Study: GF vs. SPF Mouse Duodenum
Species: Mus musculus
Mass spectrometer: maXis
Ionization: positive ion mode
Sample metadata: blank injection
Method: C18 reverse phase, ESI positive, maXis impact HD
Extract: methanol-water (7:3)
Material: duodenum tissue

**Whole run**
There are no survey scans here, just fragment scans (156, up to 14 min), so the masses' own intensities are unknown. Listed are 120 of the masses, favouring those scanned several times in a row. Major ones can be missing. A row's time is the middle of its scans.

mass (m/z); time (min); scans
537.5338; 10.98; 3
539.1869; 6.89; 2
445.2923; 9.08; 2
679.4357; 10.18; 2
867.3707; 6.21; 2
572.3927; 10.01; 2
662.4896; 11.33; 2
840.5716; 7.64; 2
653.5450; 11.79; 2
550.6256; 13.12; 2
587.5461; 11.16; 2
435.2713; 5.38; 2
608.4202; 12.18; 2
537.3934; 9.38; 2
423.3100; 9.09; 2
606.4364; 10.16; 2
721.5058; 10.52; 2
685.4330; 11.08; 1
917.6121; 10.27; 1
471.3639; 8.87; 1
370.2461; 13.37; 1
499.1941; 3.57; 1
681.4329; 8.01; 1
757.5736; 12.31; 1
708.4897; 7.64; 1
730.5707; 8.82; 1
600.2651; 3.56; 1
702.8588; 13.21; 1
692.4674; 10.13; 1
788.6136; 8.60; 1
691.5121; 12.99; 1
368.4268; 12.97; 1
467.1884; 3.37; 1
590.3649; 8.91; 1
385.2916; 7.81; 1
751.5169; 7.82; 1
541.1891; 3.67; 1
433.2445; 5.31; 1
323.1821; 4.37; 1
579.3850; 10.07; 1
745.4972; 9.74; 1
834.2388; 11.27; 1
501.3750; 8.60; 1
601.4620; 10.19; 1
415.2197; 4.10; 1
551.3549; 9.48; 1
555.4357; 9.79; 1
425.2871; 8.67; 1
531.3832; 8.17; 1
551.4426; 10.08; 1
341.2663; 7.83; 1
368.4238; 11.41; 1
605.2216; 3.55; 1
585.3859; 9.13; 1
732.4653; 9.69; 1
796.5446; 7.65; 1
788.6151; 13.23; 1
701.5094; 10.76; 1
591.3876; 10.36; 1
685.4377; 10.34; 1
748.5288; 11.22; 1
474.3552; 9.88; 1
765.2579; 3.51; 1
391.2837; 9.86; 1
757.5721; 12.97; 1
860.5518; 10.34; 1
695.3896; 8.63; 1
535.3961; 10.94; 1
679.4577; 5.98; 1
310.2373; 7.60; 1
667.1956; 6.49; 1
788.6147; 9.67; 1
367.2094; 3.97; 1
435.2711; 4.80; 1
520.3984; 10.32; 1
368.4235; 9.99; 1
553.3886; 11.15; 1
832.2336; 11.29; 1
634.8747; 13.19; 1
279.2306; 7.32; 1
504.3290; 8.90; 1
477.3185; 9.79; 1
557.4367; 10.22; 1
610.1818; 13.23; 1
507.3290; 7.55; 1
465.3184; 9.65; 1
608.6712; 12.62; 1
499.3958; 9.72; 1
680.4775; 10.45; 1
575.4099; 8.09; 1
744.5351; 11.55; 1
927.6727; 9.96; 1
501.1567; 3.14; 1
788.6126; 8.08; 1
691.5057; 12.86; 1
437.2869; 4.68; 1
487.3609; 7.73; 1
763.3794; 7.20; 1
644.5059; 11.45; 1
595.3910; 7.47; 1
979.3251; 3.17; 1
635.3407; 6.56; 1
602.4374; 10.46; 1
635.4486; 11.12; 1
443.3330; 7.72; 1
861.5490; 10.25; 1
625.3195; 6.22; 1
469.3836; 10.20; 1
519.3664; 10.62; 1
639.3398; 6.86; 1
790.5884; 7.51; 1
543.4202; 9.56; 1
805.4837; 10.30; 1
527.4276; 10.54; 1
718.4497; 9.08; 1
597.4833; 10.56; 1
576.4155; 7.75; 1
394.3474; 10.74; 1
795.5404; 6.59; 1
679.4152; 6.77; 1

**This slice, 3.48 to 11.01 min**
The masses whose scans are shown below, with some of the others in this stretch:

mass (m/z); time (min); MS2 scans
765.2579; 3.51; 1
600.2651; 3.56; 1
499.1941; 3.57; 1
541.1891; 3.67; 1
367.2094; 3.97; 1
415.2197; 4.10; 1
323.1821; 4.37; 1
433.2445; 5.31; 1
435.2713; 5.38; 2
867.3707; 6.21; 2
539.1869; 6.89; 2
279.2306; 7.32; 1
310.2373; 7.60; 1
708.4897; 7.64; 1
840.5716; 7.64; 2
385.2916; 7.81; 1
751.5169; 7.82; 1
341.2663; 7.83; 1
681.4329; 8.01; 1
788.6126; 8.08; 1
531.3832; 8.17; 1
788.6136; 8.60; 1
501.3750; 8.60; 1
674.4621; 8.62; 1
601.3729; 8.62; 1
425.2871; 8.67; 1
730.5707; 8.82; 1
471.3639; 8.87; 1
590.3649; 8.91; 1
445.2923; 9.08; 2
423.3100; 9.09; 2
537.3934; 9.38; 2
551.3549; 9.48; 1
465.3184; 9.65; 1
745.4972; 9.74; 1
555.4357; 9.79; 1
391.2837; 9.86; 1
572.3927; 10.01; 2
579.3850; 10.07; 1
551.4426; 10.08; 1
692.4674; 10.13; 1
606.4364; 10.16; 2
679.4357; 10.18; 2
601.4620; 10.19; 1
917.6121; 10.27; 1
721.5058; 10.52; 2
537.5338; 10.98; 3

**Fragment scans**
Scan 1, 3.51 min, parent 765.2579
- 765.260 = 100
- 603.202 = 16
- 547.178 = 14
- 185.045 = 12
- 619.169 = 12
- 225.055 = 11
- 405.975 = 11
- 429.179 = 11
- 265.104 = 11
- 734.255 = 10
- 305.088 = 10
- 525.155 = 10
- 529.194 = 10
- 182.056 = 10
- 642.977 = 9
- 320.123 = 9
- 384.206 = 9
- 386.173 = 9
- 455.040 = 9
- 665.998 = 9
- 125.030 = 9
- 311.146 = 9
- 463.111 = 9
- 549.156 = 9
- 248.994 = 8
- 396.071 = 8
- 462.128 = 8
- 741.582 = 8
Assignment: Best ion formula, uncertain: C34H46NaO18+.
Fragment ions: 765.260 precursor; 603.202 C28H36NaO13+; 549.156 C24H30NaO13+; 547.178 C25H32NaO12+; 529.194 C24H33O13+; 386.173 C22H26O6+•; 384.206 C25H29NaO2+•; 320.123 C15H21NaO6+•; 311.146 C14H24NaO6+; 265.104 C12H18NaO5+; 225.055 C14H9O3+; 185.045 C8H9O5+

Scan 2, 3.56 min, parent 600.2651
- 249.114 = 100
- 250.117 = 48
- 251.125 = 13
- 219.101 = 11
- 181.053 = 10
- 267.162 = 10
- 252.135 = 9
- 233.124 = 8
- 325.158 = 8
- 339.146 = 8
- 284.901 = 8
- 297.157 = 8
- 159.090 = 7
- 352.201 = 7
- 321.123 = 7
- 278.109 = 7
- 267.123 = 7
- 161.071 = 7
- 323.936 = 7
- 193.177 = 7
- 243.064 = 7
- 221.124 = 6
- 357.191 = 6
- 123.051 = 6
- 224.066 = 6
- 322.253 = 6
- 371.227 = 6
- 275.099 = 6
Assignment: Composition C28H42NO13+; not identified further. Likely class: Lignan glycosides.
Fragment ions: 371.227 C16H35O9+; 357.191 C18H29O7+; 325.158 C24H21O+; 322.253 C23H32N+; 267.123 C14H19O5+; 249.114 C17H15NO+•; 243.064 C14H11O4+; 219.101 C13H15O3+

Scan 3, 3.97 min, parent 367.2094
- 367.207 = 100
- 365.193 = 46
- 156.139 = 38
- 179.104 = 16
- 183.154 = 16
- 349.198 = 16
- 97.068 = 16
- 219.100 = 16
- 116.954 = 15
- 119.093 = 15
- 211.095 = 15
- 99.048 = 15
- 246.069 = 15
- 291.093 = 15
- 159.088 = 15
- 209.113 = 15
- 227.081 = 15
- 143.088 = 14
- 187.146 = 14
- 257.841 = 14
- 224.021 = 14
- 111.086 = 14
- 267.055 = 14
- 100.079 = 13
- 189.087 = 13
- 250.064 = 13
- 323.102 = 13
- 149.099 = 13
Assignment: Best ion formula, uncertain: C18H32NaO6+. This spectrum alone may not be enough to confirm it. Some main peaks are unassigned, so the spectrum may be mixed.

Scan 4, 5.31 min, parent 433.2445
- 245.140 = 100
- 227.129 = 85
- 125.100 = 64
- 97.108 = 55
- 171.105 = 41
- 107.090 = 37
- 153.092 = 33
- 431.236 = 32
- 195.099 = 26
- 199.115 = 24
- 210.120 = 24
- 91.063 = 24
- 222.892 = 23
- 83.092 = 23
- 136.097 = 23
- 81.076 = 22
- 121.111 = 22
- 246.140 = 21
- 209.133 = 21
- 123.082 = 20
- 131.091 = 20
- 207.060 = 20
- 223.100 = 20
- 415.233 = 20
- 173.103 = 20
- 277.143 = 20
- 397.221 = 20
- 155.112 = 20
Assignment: By mass alone: 173.103 C6H13N4O2+, 136.097 C5H14NO3+.

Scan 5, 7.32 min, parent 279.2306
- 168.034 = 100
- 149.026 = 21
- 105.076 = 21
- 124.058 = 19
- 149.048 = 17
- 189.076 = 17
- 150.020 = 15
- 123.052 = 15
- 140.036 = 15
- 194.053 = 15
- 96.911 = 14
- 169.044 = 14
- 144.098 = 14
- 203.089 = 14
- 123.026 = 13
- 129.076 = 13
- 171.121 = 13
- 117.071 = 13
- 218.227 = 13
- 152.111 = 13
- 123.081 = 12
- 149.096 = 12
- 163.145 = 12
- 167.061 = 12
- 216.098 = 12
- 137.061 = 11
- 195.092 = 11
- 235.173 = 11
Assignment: By mass alone: 149.096 C10H13O+, 123.081 C8H11O+.

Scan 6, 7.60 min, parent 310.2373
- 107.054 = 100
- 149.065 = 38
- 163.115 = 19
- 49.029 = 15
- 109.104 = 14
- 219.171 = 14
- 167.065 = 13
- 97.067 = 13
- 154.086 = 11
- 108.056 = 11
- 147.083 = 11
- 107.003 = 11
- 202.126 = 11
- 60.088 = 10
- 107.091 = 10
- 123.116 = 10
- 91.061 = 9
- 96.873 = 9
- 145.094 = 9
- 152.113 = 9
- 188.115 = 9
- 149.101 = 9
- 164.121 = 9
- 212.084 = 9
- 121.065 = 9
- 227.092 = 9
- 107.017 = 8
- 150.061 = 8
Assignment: Best ion formula, uncertain: C18H32NO3+. Some main peaks are unassigned, so the spectrum may be mixed.

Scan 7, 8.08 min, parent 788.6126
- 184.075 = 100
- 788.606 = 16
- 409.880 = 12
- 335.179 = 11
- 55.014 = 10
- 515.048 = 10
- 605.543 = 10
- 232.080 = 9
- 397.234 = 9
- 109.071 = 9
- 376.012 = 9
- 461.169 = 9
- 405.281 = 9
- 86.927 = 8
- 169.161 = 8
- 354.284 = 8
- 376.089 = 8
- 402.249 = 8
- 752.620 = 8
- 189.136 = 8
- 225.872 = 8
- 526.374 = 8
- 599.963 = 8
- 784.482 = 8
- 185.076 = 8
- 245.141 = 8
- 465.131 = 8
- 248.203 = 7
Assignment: PC 36:1, C44H86NO8P, [M+H]+; phosphatidylcholine by its class-specific fragments.
Fragment ions: 397.234 C18H38O7P+; 184.075 C12H10NO+

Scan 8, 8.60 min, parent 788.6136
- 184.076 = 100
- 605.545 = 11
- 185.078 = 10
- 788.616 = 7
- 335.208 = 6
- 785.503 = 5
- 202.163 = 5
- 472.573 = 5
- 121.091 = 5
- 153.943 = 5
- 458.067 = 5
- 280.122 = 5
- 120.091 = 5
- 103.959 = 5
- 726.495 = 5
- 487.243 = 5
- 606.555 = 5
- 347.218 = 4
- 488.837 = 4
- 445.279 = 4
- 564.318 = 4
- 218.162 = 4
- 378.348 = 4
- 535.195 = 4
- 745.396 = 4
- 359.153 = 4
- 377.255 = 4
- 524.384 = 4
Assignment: C44H87NO8P+; most likely C44H86NO8P as [M+H]+. No structure assigned. Likely class: Glycerophospholipids.
Fragment ions: 788.616 precursor; 184.076 C12H10NO+

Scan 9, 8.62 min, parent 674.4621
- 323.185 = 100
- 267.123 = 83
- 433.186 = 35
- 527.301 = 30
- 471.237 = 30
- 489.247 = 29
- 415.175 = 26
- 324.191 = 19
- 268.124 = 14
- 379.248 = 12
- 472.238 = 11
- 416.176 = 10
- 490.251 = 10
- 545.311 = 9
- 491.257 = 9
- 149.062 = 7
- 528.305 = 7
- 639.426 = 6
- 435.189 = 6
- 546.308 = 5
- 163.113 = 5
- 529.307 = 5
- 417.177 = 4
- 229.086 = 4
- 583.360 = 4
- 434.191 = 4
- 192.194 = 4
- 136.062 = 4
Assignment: Likely CC(C)(C)c1cc(CCC(=O)OCC(CO)(CO)COC(=O)CCc2cc(C(C)(C)C)c(O)c(C(C)(C)C)c2)cc(C(C)(C)C)c1O (C39H60O8, [M+NH4]+).
Structure candidates for C39H60O8 [M+NH4]+, most likely first: CC(C)(C)c1cc(CCC(=O)OCC(CO)(CO)COC(=O)CCc2cc(C(C)(C)C)c(O)c(C(C)(C)C)c2)cc(C(C)(C)C)c1O, p=77%; something else, p=23%
Fragment ions: 639.426 C39H59O7+ (loss of H2O + NH3); 546.308 C30H44NO8+; 545.311 C31H45O8+; 489.247 C27H37O8+; 433.186 C23H29O8+; 379.248 C22H35O5+; 323.185 C18H27O5+; 267.123 C14H19O5+; 229.086 C14H13O3+; 163.113 C11H15O+

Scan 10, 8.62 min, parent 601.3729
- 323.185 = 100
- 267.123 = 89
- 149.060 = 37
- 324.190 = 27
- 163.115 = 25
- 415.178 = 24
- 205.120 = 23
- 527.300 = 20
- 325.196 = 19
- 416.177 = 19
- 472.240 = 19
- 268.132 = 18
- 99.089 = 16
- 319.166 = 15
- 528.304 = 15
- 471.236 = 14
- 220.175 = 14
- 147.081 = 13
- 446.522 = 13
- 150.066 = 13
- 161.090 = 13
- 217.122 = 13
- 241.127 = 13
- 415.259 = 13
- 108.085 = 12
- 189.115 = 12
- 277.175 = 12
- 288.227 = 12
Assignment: Best ion formula, uncertain: C35H53O8+.

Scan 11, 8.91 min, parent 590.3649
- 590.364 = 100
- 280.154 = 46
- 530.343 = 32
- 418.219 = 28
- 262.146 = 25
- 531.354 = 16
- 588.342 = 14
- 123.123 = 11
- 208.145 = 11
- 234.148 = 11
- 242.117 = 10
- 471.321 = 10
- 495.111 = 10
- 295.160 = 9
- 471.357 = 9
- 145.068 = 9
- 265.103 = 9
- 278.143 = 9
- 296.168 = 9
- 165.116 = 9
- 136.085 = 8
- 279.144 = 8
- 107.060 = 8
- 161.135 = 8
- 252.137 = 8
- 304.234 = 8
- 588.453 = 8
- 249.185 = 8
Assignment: Neutral losses: C2H4O2 to 530.343. By mass alone: 107.060 C6H7N2+.

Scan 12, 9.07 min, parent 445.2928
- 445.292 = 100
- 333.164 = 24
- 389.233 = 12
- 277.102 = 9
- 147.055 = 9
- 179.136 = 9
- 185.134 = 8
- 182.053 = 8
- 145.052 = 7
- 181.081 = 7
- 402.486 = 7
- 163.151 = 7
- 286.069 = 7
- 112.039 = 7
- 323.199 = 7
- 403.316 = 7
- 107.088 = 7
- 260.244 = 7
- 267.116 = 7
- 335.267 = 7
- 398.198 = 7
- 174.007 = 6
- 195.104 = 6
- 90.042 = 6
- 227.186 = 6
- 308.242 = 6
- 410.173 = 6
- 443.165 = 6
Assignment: Best ion formula, uncertain: C25H42NaO5+. This ion alone may not settle the call.

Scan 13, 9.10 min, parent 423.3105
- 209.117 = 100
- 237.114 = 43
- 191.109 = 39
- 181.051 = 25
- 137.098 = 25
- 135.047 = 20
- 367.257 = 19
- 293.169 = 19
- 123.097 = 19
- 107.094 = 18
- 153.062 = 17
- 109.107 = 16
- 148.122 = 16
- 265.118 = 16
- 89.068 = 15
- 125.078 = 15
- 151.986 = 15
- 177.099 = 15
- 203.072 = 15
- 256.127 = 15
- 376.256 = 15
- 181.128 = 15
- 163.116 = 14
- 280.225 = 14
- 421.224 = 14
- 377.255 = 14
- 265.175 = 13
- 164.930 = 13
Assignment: Best ion formula, uncertain: C25H43O5+. Some main peaks are unassigned, so the spectrum may be mixed.

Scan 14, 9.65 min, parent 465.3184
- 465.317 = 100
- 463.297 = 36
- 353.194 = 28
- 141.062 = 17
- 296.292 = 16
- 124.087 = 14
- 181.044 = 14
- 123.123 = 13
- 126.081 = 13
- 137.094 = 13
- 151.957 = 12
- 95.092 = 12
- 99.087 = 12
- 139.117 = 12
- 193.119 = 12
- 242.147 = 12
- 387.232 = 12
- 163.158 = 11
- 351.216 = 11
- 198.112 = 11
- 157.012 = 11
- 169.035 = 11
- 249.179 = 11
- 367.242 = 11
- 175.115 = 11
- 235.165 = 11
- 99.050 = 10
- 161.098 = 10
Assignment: By mass alone: 124.087 C6H10N3+.

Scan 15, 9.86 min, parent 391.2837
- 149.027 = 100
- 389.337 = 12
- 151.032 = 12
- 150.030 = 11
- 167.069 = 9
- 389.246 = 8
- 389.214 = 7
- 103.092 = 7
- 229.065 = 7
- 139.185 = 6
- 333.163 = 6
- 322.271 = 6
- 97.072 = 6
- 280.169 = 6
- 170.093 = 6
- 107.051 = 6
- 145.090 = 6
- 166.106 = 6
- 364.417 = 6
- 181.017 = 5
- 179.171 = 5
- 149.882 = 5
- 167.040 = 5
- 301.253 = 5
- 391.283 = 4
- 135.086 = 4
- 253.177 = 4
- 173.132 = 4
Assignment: Best ion formula, uncertain: C24H39O4+. Some main peaks are unassigned, so the spectrum may be mixed.

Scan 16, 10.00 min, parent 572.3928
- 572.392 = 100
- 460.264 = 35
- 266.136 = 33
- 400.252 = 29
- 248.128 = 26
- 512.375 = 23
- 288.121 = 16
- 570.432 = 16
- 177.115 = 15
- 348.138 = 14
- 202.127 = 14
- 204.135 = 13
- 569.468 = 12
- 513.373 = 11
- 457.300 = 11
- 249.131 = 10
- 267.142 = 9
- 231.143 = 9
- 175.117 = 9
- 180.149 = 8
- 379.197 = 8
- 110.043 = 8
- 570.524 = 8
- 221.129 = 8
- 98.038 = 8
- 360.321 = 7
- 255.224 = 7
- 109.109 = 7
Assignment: Not annotated.

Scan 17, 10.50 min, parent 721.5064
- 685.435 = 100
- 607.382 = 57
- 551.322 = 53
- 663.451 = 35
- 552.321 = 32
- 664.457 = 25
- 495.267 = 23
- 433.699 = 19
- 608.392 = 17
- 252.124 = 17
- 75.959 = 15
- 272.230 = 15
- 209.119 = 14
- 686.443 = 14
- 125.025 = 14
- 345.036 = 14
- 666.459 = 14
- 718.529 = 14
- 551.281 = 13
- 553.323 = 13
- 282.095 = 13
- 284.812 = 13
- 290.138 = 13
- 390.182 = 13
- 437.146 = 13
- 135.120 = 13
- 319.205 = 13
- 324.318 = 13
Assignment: Best ion formula, uncertain: C44H70N2O4P+. This ion alone may not settle the call.

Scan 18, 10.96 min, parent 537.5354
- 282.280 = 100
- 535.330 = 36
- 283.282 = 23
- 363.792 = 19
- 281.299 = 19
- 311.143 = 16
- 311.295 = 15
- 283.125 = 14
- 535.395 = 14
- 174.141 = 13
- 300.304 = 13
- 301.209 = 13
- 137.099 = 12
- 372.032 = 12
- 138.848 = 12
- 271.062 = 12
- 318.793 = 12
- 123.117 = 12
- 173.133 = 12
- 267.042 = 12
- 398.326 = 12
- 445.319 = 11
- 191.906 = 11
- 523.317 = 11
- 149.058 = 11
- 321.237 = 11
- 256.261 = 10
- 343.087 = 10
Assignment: Best ion formula, uncertain: C34H69N2O2+. Some main peaks are unassigned, so the spectrum may be mixed.

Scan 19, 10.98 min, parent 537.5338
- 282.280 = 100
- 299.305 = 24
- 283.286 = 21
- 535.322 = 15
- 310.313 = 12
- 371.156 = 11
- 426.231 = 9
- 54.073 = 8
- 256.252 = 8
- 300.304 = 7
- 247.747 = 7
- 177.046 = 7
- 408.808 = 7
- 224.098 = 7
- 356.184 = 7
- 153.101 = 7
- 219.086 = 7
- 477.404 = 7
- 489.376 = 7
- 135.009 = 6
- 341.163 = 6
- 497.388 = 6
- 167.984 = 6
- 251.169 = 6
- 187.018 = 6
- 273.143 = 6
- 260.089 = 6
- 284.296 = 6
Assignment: C34H69N2O2+; most likely C34H68N2O2 as [M+H]+. No structure assigned. Likely class: Fatty Acyls.
Structure candidates for C34H68N2O2 [M+H]+, most likely first: N-[2-(hexadecanoylamino)ethyl]hexadecanamide, CCCCCCCCCCCCCCCC(=O)NCCNC(=O)CCCCCCCCCCCCCCC, p=38%; 2-hexyl-N-[2-(2-hexyldecanoylamino)ethyl]decanamide, CCCCCCCCC(CCCCCC)C(=O)NCCNC(=O)C(CCCCCC)CCCCCCCC, p=4%; something else, p=58%
Fragment ions: 299.305 C18H39N2O+; 284.296 C18H38NO+; 282.280 C18H36NO+

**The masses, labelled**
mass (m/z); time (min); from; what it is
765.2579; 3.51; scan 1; tentatively C34H46NaO18+
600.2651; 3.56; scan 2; C28H42NO13+
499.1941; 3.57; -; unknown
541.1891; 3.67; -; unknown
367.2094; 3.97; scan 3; tentatively C18H32NaO6+ (the spectrum may be mixed)
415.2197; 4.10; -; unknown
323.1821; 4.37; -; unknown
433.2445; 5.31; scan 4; unknown
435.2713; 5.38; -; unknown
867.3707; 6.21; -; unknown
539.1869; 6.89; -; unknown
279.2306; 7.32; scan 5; unknown
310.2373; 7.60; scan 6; tentatively C18H32NO3+ (the spectrum may be mixed)
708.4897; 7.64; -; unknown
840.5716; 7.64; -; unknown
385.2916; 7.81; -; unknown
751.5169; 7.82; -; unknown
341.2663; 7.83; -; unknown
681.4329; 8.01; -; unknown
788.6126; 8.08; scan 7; PC 36:1, C44H86NO8P [M+H]+
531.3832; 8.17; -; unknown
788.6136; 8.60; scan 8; probably C44H86NO8P [M+H]+
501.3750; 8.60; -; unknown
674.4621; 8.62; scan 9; likely CC(C)(C)c1cc(CCC(=O)OCC(CO)(CO)COC(=O)CCc2cc(C(C)(C)C)c(O)c(C(C)(C)C)c2)cc(C(C)(C)C)c1O, C39H60O8 [M+NH4]+, usually a lab contaminant
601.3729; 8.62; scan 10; tentatively C35H53O8+
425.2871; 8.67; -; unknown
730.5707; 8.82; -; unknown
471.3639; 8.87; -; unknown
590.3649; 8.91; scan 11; unknown
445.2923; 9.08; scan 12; tentatively C25H42NaO5+
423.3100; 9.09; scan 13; tentatively C25H43O5+ (the spectrum may be mixed)
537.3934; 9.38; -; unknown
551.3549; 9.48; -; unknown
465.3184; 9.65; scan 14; unknown
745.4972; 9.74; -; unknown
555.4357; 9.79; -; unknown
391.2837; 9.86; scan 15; tentatively C24H39O4+ (the spectrum may be mixed)
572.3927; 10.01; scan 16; unknown
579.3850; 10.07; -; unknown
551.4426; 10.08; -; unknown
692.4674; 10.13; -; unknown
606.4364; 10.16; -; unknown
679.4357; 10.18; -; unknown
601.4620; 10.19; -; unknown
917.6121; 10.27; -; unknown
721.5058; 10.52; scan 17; tentatively C44H70N2O4P+
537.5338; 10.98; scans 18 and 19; probably C34H68N2O2 [M+H]+